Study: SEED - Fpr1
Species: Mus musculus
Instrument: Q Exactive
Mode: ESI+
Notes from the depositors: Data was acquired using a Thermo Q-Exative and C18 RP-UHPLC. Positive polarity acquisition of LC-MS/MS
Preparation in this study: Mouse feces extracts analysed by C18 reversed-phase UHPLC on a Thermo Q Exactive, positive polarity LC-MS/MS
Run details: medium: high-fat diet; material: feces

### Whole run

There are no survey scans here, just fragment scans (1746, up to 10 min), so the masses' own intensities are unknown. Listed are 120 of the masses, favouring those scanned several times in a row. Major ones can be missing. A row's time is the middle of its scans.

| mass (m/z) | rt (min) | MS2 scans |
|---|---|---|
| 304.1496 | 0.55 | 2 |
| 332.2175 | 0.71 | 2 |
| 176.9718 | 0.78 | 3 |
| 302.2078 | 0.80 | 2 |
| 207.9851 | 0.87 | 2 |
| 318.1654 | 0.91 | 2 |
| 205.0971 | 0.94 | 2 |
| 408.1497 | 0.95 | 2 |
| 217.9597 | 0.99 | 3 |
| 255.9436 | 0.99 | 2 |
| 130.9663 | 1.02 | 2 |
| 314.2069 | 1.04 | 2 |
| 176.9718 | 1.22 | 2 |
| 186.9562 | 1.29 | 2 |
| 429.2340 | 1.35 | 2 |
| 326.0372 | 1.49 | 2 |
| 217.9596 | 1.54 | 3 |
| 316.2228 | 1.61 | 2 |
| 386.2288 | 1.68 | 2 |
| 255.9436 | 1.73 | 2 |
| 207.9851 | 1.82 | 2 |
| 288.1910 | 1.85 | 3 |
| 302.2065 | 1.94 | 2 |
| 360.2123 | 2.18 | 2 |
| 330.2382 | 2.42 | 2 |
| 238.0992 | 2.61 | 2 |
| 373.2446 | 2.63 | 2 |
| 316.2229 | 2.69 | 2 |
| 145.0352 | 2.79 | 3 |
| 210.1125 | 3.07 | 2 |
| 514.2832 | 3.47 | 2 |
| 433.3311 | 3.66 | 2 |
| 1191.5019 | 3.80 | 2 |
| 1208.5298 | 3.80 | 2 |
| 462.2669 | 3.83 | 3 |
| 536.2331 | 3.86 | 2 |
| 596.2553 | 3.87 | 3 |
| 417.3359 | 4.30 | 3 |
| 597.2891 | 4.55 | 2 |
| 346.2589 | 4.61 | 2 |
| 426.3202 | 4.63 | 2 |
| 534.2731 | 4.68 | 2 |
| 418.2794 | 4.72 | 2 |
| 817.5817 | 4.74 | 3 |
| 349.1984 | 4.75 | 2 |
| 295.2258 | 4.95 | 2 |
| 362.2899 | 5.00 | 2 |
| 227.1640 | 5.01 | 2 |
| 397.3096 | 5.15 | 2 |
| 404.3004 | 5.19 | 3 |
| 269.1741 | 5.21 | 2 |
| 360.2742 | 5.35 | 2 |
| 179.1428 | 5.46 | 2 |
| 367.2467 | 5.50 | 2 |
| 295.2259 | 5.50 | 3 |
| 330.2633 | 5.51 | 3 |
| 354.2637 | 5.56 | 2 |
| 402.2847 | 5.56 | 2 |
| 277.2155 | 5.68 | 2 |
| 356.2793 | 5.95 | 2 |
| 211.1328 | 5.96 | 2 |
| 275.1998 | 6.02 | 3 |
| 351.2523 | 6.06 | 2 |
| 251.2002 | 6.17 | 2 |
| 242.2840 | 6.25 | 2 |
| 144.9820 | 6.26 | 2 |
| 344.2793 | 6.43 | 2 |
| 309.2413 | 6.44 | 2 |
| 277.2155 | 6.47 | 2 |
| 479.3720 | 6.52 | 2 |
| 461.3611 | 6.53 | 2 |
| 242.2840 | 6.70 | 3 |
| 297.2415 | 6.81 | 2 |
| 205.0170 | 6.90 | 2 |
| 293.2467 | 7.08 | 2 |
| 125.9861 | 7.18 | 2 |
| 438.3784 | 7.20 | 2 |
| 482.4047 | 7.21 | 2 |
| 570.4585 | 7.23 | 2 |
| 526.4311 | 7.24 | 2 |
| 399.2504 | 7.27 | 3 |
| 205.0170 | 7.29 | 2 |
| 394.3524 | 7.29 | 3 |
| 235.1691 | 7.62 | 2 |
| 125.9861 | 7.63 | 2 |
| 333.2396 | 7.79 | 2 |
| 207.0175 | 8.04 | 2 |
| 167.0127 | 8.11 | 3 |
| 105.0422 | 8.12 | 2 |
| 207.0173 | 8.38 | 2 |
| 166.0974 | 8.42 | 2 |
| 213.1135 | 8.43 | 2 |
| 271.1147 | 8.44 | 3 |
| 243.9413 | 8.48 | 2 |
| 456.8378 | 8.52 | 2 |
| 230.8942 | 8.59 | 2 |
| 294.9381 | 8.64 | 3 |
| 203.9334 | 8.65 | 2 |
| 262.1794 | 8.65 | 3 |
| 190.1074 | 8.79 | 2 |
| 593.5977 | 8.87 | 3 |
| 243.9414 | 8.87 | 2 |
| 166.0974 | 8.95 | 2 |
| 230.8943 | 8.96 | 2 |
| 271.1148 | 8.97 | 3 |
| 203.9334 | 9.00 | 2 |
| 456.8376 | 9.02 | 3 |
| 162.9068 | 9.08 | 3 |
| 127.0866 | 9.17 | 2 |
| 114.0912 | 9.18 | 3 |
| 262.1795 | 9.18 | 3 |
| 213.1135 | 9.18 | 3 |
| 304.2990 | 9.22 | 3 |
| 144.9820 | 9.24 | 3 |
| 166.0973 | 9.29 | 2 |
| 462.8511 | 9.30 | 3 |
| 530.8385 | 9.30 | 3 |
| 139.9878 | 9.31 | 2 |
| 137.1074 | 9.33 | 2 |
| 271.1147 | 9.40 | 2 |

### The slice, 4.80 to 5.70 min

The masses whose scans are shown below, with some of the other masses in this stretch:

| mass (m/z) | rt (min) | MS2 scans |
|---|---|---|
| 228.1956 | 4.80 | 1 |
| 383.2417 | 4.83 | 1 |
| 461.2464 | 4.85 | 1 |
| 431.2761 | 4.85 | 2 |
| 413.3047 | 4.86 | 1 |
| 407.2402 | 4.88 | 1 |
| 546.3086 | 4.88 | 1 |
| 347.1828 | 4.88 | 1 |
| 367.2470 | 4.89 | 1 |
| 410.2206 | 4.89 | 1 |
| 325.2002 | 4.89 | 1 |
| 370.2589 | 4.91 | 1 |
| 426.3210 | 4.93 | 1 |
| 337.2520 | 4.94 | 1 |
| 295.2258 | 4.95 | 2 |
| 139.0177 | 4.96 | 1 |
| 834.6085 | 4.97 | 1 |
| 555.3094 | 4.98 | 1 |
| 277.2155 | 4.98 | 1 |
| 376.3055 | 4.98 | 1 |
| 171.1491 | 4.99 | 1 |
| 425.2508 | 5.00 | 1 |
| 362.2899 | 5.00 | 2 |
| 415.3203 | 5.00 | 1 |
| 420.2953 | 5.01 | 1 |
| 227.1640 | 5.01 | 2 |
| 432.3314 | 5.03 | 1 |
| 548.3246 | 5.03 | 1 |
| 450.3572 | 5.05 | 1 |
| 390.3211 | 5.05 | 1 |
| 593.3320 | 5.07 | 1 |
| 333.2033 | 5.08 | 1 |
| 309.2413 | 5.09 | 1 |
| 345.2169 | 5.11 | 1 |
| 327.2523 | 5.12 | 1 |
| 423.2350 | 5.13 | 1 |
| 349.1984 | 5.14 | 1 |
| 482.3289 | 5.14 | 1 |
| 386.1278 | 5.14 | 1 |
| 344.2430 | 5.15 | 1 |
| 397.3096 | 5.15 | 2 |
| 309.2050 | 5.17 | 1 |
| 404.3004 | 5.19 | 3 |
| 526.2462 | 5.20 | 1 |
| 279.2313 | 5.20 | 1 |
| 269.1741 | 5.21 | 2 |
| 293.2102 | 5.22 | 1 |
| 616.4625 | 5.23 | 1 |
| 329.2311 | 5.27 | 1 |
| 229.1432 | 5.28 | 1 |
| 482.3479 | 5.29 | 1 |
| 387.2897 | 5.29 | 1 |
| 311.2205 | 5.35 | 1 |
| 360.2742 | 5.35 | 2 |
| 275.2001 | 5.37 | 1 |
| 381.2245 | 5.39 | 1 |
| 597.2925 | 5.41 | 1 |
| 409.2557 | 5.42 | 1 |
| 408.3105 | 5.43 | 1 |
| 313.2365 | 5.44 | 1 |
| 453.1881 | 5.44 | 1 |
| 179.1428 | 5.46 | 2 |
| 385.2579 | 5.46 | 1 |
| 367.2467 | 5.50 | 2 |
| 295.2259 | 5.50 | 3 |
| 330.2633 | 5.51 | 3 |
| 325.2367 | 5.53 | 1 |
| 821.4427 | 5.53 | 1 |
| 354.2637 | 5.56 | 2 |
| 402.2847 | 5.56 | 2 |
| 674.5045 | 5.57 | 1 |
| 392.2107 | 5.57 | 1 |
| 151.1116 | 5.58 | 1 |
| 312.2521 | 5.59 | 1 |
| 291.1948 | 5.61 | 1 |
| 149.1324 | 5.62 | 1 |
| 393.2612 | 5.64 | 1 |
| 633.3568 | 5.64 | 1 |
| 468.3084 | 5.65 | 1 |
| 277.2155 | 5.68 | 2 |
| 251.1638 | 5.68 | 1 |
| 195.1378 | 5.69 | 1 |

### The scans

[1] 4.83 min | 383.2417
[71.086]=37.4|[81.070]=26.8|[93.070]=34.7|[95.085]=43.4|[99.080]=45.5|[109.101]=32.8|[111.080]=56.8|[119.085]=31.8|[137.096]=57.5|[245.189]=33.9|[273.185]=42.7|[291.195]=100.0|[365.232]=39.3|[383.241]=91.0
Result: Composition C21H35O6+; not identified further. Confidence 0.95.
Peak assignments: 383.241 precursor; 365.232 C21H33O5+ loss of H2O; 291.195 C18H27O3+ loss of C3H8O3; 273.185 C18H25O2+; 245.189 C17H25O+; 137.096 C9H13O+; 119.085 C9H11+; 111.080 C7H11O+; 109.101 C8H13+; 99.080 C6H11O+; 95.085 C7H11+; 93.070 C7H9+; 81.070 C6H9+; 71.086 C5H11+

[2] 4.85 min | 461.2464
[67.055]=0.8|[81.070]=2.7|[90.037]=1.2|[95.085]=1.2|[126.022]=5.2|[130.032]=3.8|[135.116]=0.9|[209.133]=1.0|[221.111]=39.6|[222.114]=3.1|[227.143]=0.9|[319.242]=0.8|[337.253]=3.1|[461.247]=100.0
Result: Tentative formulas, best first: C25H37N2O4S+ 0.27. Small ions: 81.070 C6H9+.

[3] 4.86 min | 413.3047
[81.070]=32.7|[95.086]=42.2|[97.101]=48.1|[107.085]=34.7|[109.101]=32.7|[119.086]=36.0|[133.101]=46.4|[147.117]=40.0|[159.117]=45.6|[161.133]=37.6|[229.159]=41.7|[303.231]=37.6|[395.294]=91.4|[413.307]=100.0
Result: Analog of Elemonic acid (CC(C)=CCCC(C(=O)O)C1CCC2(C)C3=C(CCC12C)C1(C)CCC(=O)C(C)(C)C1CC3); mass difference -42.0470, -C3H6. Formula C27H40O3, [M+H]+. The scaffold is a hypothesis.
Peak assignments: 413.307 precursor; 395.294 C27H39O2+ loss of H2O; 229.159 C16H21O+; 161.133 C12H17+; 159.117 C12H15+; 147.117 C11H15+; 133.101 C10H13+; 119.086 C9H11+; 109.101 C8H13+; 107.085 C8H11+; 95.086 C7H11+; 81.070 C6H9+

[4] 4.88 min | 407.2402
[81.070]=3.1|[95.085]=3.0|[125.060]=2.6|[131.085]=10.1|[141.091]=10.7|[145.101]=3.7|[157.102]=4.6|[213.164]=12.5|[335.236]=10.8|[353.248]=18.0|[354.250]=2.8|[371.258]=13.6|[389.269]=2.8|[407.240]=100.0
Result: Small ions: 157.102 C12H13+, 145.101 C11H13+, 141.091 C8H13O2+, 131.085 C10H11+, 125.060 C7H9O2+, 95.085 C7H11+, 81.070 C6H9+.

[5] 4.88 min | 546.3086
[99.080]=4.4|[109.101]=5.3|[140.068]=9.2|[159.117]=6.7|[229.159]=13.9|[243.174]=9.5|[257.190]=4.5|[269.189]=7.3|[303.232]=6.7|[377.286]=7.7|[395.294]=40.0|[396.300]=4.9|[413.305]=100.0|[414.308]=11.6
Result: Best ion formula, uncertain: C27H48NO8S+.

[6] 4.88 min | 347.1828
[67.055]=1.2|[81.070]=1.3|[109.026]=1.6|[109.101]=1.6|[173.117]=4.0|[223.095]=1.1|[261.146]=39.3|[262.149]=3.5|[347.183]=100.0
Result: C18H28NaO5+; most likely C18H28O5 as [M+Na]+. No structure assigned. This scan alone may not settle the call. Confidence 0.78.
Peak assignments: 347.183 precursor; 261.146 C14H22NaO3+ loss of C4H6O2; 173.117 C9H17O3+; 109.101 C8H13+; 109.026 C4H6NaO2+

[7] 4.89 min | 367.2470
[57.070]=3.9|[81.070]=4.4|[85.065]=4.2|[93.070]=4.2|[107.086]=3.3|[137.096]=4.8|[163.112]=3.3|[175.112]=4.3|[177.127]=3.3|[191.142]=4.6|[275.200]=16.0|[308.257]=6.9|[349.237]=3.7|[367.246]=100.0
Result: Tentatively the lipid MG 18:4;O (C21H34O5, [M+H]+). Confidence 0.67.
Peak assignments: 367.246 precursor; 349.237 C21H33O4+ loss of H2O; 275.200 C18H27O2+ loss of C3H8O3; 191.142 C13H19O+; 177.127 C12H17O+; 175.112 C12H15O+; 163.112 C11H15O+; 137.096 C9H13O+; 107.086 C8H11+; 93.070 C7H9+; 85.065 C5H9O+; 81.070 C6H9+; 57.070 C4H9+

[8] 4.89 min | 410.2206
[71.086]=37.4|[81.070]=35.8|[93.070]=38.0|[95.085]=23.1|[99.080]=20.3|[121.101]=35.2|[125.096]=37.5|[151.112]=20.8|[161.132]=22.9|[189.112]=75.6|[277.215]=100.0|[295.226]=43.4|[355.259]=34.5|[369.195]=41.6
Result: Small ions: 161.132 C12H17+, 151.112 C10H15O+, 125.096 C8H13O+, 121.101 C9H13+, 99.080 C6H11O+, 95.085 C7H11+, 93.070 C7H9+, 81.070 C6H9+, 71.086 C5H11+.

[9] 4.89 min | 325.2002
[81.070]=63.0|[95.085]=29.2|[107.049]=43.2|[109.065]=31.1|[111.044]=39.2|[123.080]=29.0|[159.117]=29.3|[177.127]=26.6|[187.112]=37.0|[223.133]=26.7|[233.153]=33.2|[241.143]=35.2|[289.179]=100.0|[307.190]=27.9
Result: Comes out with scan 6, and together they fit one molecule, C18H28O5, as [M+Na]+ there and [M+H]+ here. The ion is then C18H29O5+.
Peak assignments: 307.190 C18H27O4+ loss of H2O; 289.179 C18H25O3+ loss of 2 H2O; 241.143 C13H21O4+ loss of C5H8O; 233.153 C15H21O2+ loss of C3H8O3; 223.133 C13H19O3+; 177.127 C12H17O+; 159.117 C12H15+; 123.080 C8H11O+; 111.044 C6H7O2+; 109.065 C7H9O+; 107.049 C7H7O+; 95.085 C7H11+; 81.070 C6H9+

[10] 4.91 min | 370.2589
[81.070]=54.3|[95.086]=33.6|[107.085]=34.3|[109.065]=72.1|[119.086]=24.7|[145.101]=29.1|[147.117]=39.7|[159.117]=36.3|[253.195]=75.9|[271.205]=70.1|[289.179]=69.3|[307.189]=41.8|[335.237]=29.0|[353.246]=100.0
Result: Best ion formula, uncertain: C20H36NO5+. The call may need more than this one scan. Confidence 0.58.
Peak assignments: 307.189 C18H27O4+; 289.179 C18H25O3+; 271.205 C19H27O+; 253.195 C19H25+; 159.117 C12H15+; 147.117 C11H15+; 145.101 C11H13+; 119.086 C9H11+; 109.065 C7H9O+; 107.085 C8H11+; 95.086 C7H11+; 81.070 C6H9+
Ranked candidates for C20H32O5 [M+NH4]+: Prostaglandin E2, CCCCCC(O)C=CC1C(O)CC(=O)C1CC=CCCCC(=O)O 15%; PGI2, CCCCCC(O)C=CC1C(O)CC2OC(=CCCCC(=O)O)CC21 12%; Prostaglandin H2, CCCCCC(O)C=CC1C2CC(OO2)C1CC=CCCCC(=O)O 7%; CCCCCC(O)C=CC1C(O)CC2COC(=CCCCC(=O)O)C21 4%; Thromboxane A2, CCCCCC(O)C=CC1OC2CC(O2)C1CC=CCCCC(=O)O 3%; none of these 59%

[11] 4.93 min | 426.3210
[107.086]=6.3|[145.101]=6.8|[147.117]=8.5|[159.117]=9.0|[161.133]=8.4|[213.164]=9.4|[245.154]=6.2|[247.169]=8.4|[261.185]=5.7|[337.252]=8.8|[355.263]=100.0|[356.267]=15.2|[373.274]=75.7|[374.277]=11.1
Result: Neutral formula C24H40O5 ([M+NH4]+); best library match cholic acid, SMILES CC(CCC(=O)O)C1CCC2C3C(O)CC4CC(O)CCC4(C)C3CC(O)C12C. No standard was run, so an isomer is possible.
Peak assignments: 373.274 C24H37O3+ loss of 2 H2O + NH3; 355.263 C24H35O2+; 337.252 C24H33O+; 213.164 C16H21+; 161.133 C12H17+; 159.117 C12H15+; 147.117 C11H15+; 145.101 C11H13+; 107.086 C8H11+

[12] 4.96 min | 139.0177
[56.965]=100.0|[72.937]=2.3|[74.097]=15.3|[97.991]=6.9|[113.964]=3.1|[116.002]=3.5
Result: Reads as inorganic or metal-containing ion. Confidence 0.80.

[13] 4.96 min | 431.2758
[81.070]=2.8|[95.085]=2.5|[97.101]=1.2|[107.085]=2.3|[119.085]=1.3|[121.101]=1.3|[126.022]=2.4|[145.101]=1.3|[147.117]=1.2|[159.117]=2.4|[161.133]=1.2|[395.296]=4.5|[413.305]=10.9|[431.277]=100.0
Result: Appears at about the same time as scan 11, and the two masses fit one molecule, C24H40O5, as [M+NH4]+ there and [M+Na]+ here. That would make the ion C24H40NaO5+.
Peak assignments: 431.277 precursor; 161.133 C12H17+; 159.117 C12H15+; 147.117 C11H15+; 145.101 C11H13+; 121.101 C9H13+; 119.085 C9H11+; 107.085 C8H11+; 97.101 C7H13+; 95.085 C7H11+; 81.070 C6H9+

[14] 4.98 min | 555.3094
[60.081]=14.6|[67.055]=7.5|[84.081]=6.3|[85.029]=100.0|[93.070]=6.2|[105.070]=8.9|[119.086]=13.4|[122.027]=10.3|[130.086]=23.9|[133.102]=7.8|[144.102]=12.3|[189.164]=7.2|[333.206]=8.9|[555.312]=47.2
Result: Tentative formulas, best first: C28H47N2O7S+ 0.58. Under C28H47N2O7S+: assigned ions: 333.206 C20H29O4+, 189.164 C14H21+, 144.102 C7H14NO2+, 133.102 C10H13+, 130.086 C6H12NO2+, 122.027 C3H8NO2S+, 119.086 C9H11+, 105.070 C8H9+, 93.070 C7H9+, 85.029 C4H5O2+, 84.081 C5H10N+, 67.055 C5H7+, 60.081 C3H10N+.

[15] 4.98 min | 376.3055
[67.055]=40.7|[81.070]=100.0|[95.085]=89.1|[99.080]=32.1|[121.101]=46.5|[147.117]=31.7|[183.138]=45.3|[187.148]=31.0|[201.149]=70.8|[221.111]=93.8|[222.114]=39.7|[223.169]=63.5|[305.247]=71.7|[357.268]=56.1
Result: C20H42NO5+; most likely C20H38O5 as [M+NH4]+. No structure assigned. Confidence 0.76.
Peak assignments: 305.247 C20H33O2+; 201.149 C11H21O3+; 187.148 C14H19+; 183.138 C11H19O2+; 147.117 C11H15+; 121.101 C9H13+; 99.080 C6H11O+; 95.085 C7H11+; 81.070 C6H9+; 67.055 C5H7+

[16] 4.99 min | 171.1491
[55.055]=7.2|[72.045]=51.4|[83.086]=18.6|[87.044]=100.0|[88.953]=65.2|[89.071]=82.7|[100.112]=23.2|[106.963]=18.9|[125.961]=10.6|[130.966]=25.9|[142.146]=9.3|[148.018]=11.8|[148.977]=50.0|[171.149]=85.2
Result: C9H19N2O+; most likely C9H18N2O as [M+H]+. No structure assigned. Much of the strong signal is not assigned to this ion.

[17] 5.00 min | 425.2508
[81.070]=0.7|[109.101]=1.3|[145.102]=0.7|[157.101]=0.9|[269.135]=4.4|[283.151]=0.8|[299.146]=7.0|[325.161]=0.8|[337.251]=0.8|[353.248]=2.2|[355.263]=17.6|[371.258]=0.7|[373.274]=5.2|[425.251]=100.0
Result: Tentative formulas, best first: C27H37O2S+ 0.79. Under C27H37O2S+: fragments: 355.263 C24H35O2+, 353.248 C24H33O2+, 325.161 C21H25OS+, 299.146 C19H23OS+, 283.151 C19H23S+, 269.135 C18H21S+, 157.101 C12H13+, 109.101 C8H13+, 81.070 C6H9+.

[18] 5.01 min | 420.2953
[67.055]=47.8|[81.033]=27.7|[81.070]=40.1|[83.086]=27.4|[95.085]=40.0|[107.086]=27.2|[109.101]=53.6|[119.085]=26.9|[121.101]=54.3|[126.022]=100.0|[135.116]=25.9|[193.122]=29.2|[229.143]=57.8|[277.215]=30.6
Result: Best ion formula, uncertain: C21H42NO7+. Confidence 0.54.
Peak assignments: 277.215 C18H29O2+; 229.143 C12H21O4+; 193.122 C12H17O2+; 135.116 C10H15+; 121.101 C9H13+; 119.085 C9H11+; 109.101 C8H13+; 107.086 C8H11+; 95.085 C7H11+; 83.086 C6H11+; 81.070 C6H9+; 81.033 C5H5O+; 67.055 C5H7+

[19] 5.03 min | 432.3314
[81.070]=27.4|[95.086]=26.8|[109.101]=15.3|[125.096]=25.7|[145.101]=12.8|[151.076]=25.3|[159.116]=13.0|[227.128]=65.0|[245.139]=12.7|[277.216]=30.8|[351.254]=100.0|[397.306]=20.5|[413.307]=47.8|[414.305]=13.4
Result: Small ions: 159.116 C12H15+, 151.076 C9H11O2+, 145.101 C11H13+, 125.096 C8H13O+, 109.101 C8H13+, 95.086 C7H11+, 81.070 C6H9+.

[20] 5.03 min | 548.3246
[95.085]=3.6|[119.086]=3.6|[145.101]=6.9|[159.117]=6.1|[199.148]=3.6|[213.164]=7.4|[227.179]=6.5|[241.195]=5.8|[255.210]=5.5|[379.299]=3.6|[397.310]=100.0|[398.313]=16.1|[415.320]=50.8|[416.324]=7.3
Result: C27H50NO8S+; most likely C27H46O8S as [M+NH4]+. No structure assigned.

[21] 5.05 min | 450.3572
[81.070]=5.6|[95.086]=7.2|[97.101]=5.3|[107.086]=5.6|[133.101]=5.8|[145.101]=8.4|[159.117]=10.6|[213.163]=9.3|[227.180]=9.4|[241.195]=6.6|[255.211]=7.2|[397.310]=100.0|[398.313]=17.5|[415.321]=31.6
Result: C27H48NO4+; most likely C27H44O4 as [M+NH4]+. No structure assigned. Confidence 0.90. Class: Steroids and steroid derivatives.
Peak assignments: 415.321 C27H43O3+ loss of H2O + NH3; 397.310 C27H41O2+ loss of 2 H2O + NH3; 241.195 C18H25+; 227.180 C17H23+; 213.163 C16H21+; 159.117 C12H15+; 145.101 C11H13+; 133.101 C10H13+; 107.086 C8H11+; 97.101 C7H13+; 95.086 C7H11+; 81.070 C6H9+
Ranked candidates for C27H44O4 [M+NH4]+: 3beta,7alpha-Dihydroxy-5-cholestenoate, CC(CCCC(C)C1CCC2C3C(O)C=C4CC(O)CCC4(C)C3CCC12C)C(=O)O 17%; CC(CCCC(C)C1CCC2C3=CCC4CC(O)CCC4(C)C3CC(O)C21C)C(=O)O (in silico) 3%; none of these 80%

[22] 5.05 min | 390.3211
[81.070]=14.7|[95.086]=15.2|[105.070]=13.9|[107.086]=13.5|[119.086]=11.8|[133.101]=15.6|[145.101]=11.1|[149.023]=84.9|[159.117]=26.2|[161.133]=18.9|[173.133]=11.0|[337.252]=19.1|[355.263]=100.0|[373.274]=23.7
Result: Composition C21H44NO5+; not identified further. This scan alone may not settle the call.

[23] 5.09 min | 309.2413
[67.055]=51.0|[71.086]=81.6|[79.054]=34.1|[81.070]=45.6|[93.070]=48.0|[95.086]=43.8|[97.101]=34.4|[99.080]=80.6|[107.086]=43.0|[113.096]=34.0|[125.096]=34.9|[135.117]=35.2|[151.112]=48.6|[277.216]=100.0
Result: Composition C19H33O3+; not identified further. Confidence 1.00.
Peak assignments: 277.216 C18H29O2+ loss of CH4O; 151.112 C10H15O+; 135.117 C10H15+; 125.096 C8H13O+; 113.096 C7H13O+; 107.086 C8H11+; 99.080 C6H11O+; 97.101 C7H13+; 95.086 C7H11+; 93.070 C7H9+; 81.070 C6H9+; 79.054 C6H7+; 71.086 C5H11+; 67.055 C5H7+

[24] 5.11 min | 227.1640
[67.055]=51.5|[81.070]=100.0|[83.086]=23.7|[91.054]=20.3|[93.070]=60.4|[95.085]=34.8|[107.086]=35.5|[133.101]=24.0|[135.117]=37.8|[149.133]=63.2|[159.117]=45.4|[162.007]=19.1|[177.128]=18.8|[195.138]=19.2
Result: C13H23O3+; most likely C13H22O3 as [M+H]+. No structure assigned. Confidence 0.77.
Peak assignments: 195.138 C12H19O2+ loss of CH4O; 177.128 C12H17O+; 159.117 C12H15+; 149.133 C11H17+ loss of C2H6O3; 135.117 C10H15+ loss of C3H8O3; 133.101 C10H13+; 107.086 C8H11+; 95.085 C7H11+; 93.070 C7H9+; 91.054 C7H7+; 83.086 C6H11+; 81.070 C6H9+; 67.055 C5H7+

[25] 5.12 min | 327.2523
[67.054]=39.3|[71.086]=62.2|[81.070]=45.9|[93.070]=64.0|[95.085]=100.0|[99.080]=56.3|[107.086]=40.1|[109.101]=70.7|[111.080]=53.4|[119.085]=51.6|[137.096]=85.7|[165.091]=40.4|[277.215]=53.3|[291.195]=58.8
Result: C19H35O4+; most likely C19H34O4 as [M+H]+. No structure assigned. Confidence 0.76.
Peak assignments: 277.215 C18H29O2+; 165.091 C10H13O2+; 137.096 C9H13O+; 119.085 C9H11+; 111.080 C7H11O+; 109.101 C8H13+; 107.086 C8H11+; 99.080 C6H11O+; 95.085 C7H11+; 93.070 C7H9+; 81.070 C6H9+; 71.086 C5H11+; 67.054 C5H7+

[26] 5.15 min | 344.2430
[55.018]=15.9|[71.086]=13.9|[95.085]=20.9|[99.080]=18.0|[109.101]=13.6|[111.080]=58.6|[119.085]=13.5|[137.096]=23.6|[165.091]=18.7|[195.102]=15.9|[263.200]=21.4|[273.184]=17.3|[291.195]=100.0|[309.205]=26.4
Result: C18H34NO5+; most likely C18H30O5 as [M+NH4]+. No structure assigned. Confidence 0.99.
Peak assignments: 309.205 C18H29O4+ loss of H2O + NH3; 291.195 C18H27O3+ loss of 2 H2O + NH3; 273.184 C18H25O2+; 263.200 C17H27O2+; 165.091 C10H13O2+; 137.096 C9H13O+; 119.085 C9H11+; 111.080 C7H11O+; 109.101 C8H13+; 99.080 C6H11O+; 95.085 C7H11+; 71.086 C5H11+; 55.018 C3H3O+

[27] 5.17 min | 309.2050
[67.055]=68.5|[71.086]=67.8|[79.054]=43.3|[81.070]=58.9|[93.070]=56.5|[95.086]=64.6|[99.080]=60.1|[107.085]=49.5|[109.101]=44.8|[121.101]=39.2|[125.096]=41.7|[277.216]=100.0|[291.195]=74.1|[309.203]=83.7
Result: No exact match. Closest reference: FA 18:3;O ([M+H]+ 295.2268), shifted by +13.9793 (+O -H2). Formula C18H28O4, [M+H]+. Suggests CH2 oxidized to a carbonyl. The link is tentative.
Peak assignments: 309.203 precursor; 291.195 C18H27O3+ loss of H2O; 125.096 C8H13O+; 121.101 C9H13+; 109.101 C8H13+; 107.085 C8H11+; 99.080 C6H11O+; 95.086 C7H11+; 93.070 C7H9+; 81.070 C6H9+; 79.054 C6H7+; 71.086 C5H11+; 67.055 C5H7+

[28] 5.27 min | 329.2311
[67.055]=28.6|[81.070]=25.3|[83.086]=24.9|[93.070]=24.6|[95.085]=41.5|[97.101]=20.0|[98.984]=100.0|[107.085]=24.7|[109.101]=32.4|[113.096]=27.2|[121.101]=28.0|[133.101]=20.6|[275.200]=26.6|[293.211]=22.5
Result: Best ion formula, uncertain: C18H33O5+. Confidence 0.82.
Peak assignments: 293.211 C18H29O3+ loss of 2 H2O; 275.200 C18H27O2+ loss of 3 H2O; 133.101 C10H13+; 121.101 C9H13+; 113.096 C7H13O+; 109.101 C8H13+; 107.085 C8H11+; 97.101 C7H13+; 95.085 C7H11+; 93.070 C7H9+; 83.086 C6H11+; 81.070 C6H9+; 67.055 C5H7+

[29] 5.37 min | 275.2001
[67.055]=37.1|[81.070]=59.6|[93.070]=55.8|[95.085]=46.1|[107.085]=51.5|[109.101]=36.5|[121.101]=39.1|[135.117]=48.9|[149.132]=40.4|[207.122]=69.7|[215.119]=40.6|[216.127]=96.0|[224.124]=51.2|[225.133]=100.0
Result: Composition C18H27O2+; not identified further. Confidence 0.98.
Peak assignments: 149.132 C11H17+; 135.117 C10H15+; 121.101 C9H13+; 109.101 C8H13+; 107.085 C8H11+; 95.085 C7H11+; 93.070 C7H9+; 81.070 C6H9+; 67.055 C5H7+

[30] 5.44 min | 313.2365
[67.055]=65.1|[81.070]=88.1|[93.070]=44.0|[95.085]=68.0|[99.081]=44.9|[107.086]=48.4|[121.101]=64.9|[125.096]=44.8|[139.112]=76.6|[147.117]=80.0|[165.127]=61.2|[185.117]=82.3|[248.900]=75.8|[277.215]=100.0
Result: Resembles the [M+H]+ spectrum of FA 18:3;O (m/z 295.2268); the precursor differs by +H2O. Ion formula C18H33O4+. The formula is firmer than the structure.
Peak assignments: 277.215 C18H29O2+ loss of 2 H2O; 165.127 C11H17O+; 147.117 C11H15+; 139.112 C9H15O+; 125.096 C8H13O+; 121.101 C9H13+; 107.086 C8H11+; 99.081 C6H11O+; 95.085 C7H11+; 93.070 C7H9+; 81.070 C6H9+; 67.055 C5H7+

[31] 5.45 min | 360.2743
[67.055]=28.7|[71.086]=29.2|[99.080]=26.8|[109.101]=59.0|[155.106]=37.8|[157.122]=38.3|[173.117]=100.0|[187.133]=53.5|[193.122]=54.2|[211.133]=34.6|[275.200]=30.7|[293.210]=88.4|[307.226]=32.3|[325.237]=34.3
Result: C19H38NO5+; most likely C19H34O5 as [M+NH4]+. No structure assigned. Confidence 0.98. Class: Fatty Acyls.
Peak assignments: 325.237 C19H33O4+ loss of H2O + NH3; 307.226 C19H31O3+ loss of 2 H2O + NH3; 293.210 C18H29O3+; 275.200 C18H27O2+; 193.122 C12H17O2+; 187.133 C10H19O3+; 173.117 C9H17O3+; 157.122 C9H17O2+; 155.106 C9H15O2+; 109.101 C8H13+; 99.080 C6H11O+; 71.086 C5H11+; 67.055 C5H7+

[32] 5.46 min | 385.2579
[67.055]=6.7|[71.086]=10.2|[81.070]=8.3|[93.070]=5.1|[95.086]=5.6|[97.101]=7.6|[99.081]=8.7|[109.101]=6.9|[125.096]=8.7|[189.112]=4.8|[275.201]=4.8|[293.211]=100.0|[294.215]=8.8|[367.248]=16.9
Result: Tentatively the lipid MG 18:3;O2 (C21H36O6, [M+H]+). Confidence 0.59.
Peak assignments: 367.248 C21H35O5+ loss of H2O; 293.211 C18H29O3+ loss of C3H8O3; 275.201 C18H27O2+; 189.112 C9H17O4+; 125.096 C8H13O+; 109.101 C8H13+; 99.081 C6H11O+; 97.101 C7H13+; 95.086 C7H11+; 93.070 C7H9+; 81.070 C6H9+; 71.086 C5H11+; 67.055 C5H7+

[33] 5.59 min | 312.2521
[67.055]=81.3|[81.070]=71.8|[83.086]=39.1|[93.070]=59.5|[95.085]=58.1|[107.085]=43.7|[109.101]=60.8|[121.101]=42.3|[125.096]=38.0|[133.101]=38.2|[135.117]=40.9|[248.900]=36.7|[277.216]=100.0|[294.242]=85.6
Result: Composition C18H34NO3+; not identified further. Confidence 0.99.
Peak assignments: 294.242 C18H32NO2+ loss of H2O; 277.216 C18H29O2+ loss of H2O + NH3; 135.117 C10H15+; 133.101 C10H13+; 125.096 C8H13O+; 121.101 C9H13+; 109.101 C8H13+; 107.085 C8H11+; 95.085 C7H11+; 93.070 C7H9+; 83.086 C6H11+; 81.070 C6H9+; 67.055 C5H7+

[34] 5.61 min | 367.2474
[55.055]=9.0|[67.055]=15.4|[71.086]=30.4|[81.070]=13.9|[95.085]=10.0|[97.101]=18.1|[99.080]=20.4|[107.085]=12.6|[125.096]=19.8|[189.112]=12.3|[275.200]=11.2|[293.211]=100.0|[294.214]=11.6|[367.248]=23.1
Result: Elutes with scan 32, and together they fit one molecule, C21H36O6, as [M+H]+ there and [M+H-H2O]+ here. That would make the ion C21H35O5+.
Peak assignments: 367.248 precursor; 293.211 C18H29O3+ loss of C3H6O2; 275.200 C18H27O2+ loss of C3H8O3; 189.112 C9H17O4+; 125.096 C8H13O+; 107.085 C8H11+; 99.080 C6H11O+; 97.101 C7H13+; 95.085 C7H11+; 81.070 C6H9+; 71.086 C5H11+; 67.055 C5H7+; 55.055 C4H7+

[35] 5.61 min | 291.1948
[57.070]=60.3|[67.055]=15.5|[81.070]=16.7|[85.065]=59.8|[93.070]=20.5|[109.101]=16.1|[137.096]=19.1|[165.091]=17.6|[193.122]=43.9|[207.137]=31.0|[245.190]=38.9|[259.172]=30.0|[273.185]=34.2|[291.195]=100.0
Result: Composition C18H27O3+; not identified further. Confidence 0.99.
Peak assignments: 291.195 precursor; 273.185 C18H25O2+ loss of H2O; 245.190 C17H25O+ loss of CH2O2; 207.137 C13H19O2+ loss of C5H8O; 193.122 C12H17O2+ loss of C6H10O; 165.091 C10H13O2+; 137.096 C9H13O+; 109.101 C8H13+; 93.070 C7H9+; 85.065 C5H9O+; 81.070 C6H9+; 67.055 C5H7+; 57.070 C4H9+

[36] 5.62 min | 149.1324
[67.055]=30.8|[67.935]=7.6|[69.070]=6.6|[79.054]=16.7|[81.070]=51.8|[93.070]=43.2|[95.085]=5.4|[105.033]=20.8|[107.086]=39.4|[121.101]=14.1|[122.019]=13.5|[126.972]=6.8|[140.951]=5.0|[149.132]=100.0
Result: Composition C11H17+; not identified further. Confidence 1.00.
Peak assignments: 149.132 precursor; 121.101 C9H13+ loss of C2H4; 107.086 C8H11+ loss of C3H6; 95.085 C7H11+ loss of C4H6; 93.070 C7H9+ loss of C4H8; 81.070 C6H9+ loss of C5H8; 79.054 C6H7+ loss of C5H10; 69.070 C5H9+ loss of C6H8; 67.055 C5H7+ loss of C6H10

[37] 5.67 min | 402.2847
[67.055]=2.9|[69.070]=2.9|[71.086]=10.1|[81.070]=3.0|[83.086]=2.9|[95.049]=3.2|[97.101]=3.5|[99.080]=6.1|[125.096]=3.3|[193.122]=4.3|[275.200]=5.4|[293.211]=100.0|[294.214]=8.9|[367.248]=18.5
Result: C21H40NO6+; most likely C21H36O6 as [M+NH4]+. No structure assigned. Confidence 0.97.
Peak assignments: 367.248 C21H35O5+ loss of H2O + NH3; 293.211 C18H29O3+; 275.200 C18H27O2+; 193.122 C12H17O2+; 99.080 C6H11O+; 71.086 C5H11+

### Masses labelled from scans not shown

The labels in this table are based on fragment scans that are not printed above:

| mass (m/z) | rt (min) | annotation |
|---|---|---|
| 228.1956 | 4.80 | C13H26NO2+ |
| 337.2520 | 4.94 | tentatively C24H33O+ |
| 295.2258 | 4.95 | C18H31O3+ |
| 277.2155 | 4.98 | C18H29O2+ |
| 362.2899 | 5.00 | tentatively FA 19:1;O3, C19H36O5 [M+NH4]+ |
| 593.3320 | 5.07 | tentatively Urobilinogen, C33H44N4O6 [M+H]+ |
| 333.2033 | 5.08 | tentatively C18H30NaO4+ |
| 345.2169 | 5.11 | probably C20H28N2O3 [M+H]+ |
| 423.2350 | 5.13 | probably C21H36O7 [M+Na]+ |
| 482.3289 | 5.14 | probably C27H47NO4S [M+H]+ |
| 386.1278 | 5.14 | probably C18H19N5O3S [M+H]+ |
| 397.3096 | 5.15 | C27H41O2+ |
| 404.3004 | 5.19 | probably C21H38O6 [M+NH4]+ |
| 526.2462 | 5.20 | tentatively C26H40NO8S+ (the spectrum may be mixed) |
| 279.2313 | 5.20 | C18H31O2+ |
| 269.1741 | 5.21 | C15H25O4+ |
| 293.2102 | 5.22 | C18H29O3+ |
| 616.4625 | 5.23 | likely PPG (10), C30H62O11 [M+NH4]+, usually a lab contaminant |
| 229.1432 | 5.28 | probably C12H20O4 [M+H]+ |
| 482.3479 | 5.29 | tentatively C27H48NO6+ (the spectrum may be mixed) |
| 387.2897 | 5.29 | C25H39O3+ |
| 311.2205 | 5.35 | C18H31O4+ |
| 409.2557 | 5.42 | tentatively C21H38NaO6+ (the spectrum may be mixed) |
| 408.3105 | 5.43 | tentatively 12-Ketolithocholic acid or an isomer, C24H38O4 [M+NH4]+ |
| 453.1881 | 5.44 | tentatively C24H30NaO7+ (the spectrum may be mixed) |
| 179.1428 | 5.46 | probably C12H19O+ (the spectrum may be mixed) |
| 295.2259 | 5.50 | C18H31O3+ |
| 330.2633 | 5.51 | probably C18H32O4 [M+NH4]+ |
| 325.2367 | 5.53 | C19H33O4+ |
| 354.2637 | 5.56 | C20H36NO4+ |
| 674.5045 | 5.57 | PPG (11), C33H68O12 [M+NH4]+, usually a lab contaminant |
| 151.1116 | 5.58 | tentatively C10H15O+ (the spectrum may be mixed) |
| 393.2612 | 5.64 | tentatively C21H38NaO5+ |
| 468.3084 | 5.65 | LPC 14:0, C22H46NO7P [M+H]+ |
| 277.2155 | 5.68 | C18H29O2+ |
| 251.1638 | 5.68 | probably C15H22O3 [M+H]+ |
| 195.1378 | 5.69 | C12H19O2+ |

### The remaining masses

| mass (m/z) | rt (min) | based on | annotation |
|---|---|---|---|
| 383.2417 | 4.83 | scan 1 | C21H35O6+ |
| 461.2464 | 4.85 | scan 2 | unknown |
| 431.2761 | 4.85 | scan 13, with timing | probably [M+Na]+ of the molecule that gives 426.3210 (putatively cholic acid) |
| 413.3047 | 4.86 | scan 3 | probably C27H40O3 [M+H]+ |
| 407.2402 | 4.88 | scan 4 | unknown |
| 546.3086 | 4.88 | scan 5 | tentatively C27H48NO8S+ |
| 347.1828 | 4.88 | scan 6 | probably C18H28O5 [M+Na]+ |
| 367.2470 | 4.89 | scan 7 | tentatively MG 18:4;O, C21H34O5 [M+H]+ |
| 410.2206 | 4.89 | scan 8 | unknown |
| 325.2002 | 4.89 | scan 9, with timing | probably [M+H]+ of the molecule that gives 347.1828 (C18H28O5) |
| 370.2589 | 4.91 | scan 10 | tentatively C20H36NO5+ |
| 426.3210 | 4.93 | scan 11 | putatively cholic acid, C24H40O5 [M+NH4]+ |
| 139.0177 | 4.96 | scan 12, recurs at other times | probably an inorganic or metal-containing ion (perhaps background, or a peak's tail) |
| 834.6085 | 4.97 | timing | probably [2M+NH4]+ of the molecule that gives 426.3210 (putatively cholic acid) |
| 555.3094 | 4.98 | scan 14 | unknown |
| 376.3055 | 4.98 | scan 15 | probably C20H38O5 [M+NH4]+ |
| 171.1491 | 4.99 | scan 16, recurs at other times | probably C9H18N2O [M+H]+ (the spectrum may be mixed) (perhaps background, or a peak's tail) |
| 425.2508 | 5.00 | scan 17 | unknown |
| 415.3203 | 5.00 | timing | probably [M+H-H2O]+ of the molecule that gives 450.3572 (C27H44O4) |
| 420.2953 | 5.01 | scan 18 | tentatively C21H42NO7+ |
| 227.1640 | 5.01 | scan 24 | probably C13H22O3 [M+H]+ |
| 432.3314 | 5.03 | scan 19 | unknown |
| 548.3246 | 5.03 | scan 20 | probably C27H46O8S [M+NH4]+ |
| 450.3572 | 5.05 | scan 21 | probably C27H44O4 [M+NH4]+ |
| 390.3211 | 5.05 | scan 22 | probably C21H44NO5+ |
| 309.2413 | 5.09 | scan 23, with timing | probably [M+H-H2O]+ of the molecule that gives 327.2523 (C19H34O4) |
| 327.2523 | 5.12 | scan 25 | probably C19H34O4 [M+H]+ |
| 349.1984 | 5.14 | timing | probably [M+Na]+ of the molecule that gives 344.2430 (C18H30O5) |
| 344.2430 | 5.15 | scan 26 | probably C18H30O5 [M+NH4]+ |
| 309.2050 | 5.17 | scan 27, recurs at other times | probably C18H28O4 [M+H]+ (perhaps background, or a peak's tail) |
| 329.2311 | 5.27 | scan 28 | tentatively C18H33O5+ |
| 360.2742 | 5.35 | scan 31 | probably C19H34O5 [M+NH4]+ |
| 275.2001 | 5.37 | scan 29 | C18H27O2+ |
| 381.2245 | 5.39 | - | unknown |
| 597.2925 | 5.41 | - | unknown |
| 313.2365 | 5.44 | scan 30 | C18H33O4+ |
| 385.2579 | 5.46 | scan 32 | tentatively MG 18:3;O2, C21H36O6 [M+H]+ |
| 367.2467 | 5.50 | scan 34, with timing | probably [M+H-H2O]+ of the molecule that gives 385.2579 (tentatively MG 18:3;O2) |
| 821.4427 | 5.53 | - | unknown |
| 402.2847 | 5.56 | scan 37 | probably C21H36O6 [M+NH4]+ |
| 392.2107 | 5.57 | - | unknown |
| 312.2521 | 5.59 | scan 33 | C18H34NO3+ |
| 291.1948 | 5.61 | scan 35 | C18H27O3+ |
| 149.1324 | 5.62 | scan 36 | C11H17+ |
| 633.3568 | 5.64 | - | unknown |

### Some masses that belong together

- At 4.88 min, 2 masses probably come from one molecule, C18H28O5: 347.1828 [M+Na]+ and 325.2002 [M+H]+.
- At 4.93 min, 3 masses probably come from one molecule, putatively cholic acid (C24H40O5): 426.3210 [M+NH4]+, 431.2761 [M+Na]+ and 834.6085 [2M+NH4]+.
- At 5.05 min, 2 masses probably come from one molecule, C27H44O4: 450.3572 [M+NH4]+ and 415.3203 [M+H-H2O]+.
- At 5.12 min, 2 masses probably come from one molecule, C19H34O4: 327.2523 [M+H]+ and 309.2413 [M+H-H2O]+.
- At 5.15 min, 2 masses probably come from one molecule, C18H30O5: 344.2430 [M+NH4]+ and 349.1984 [M+Na]+.
- At 5.46 min, 2 masses probably come from one molecule, tentatively MG 18:3;O2 (C21H36O6): 385.2579 [M+H]+ and 367.2467 [M+H-H2O]+.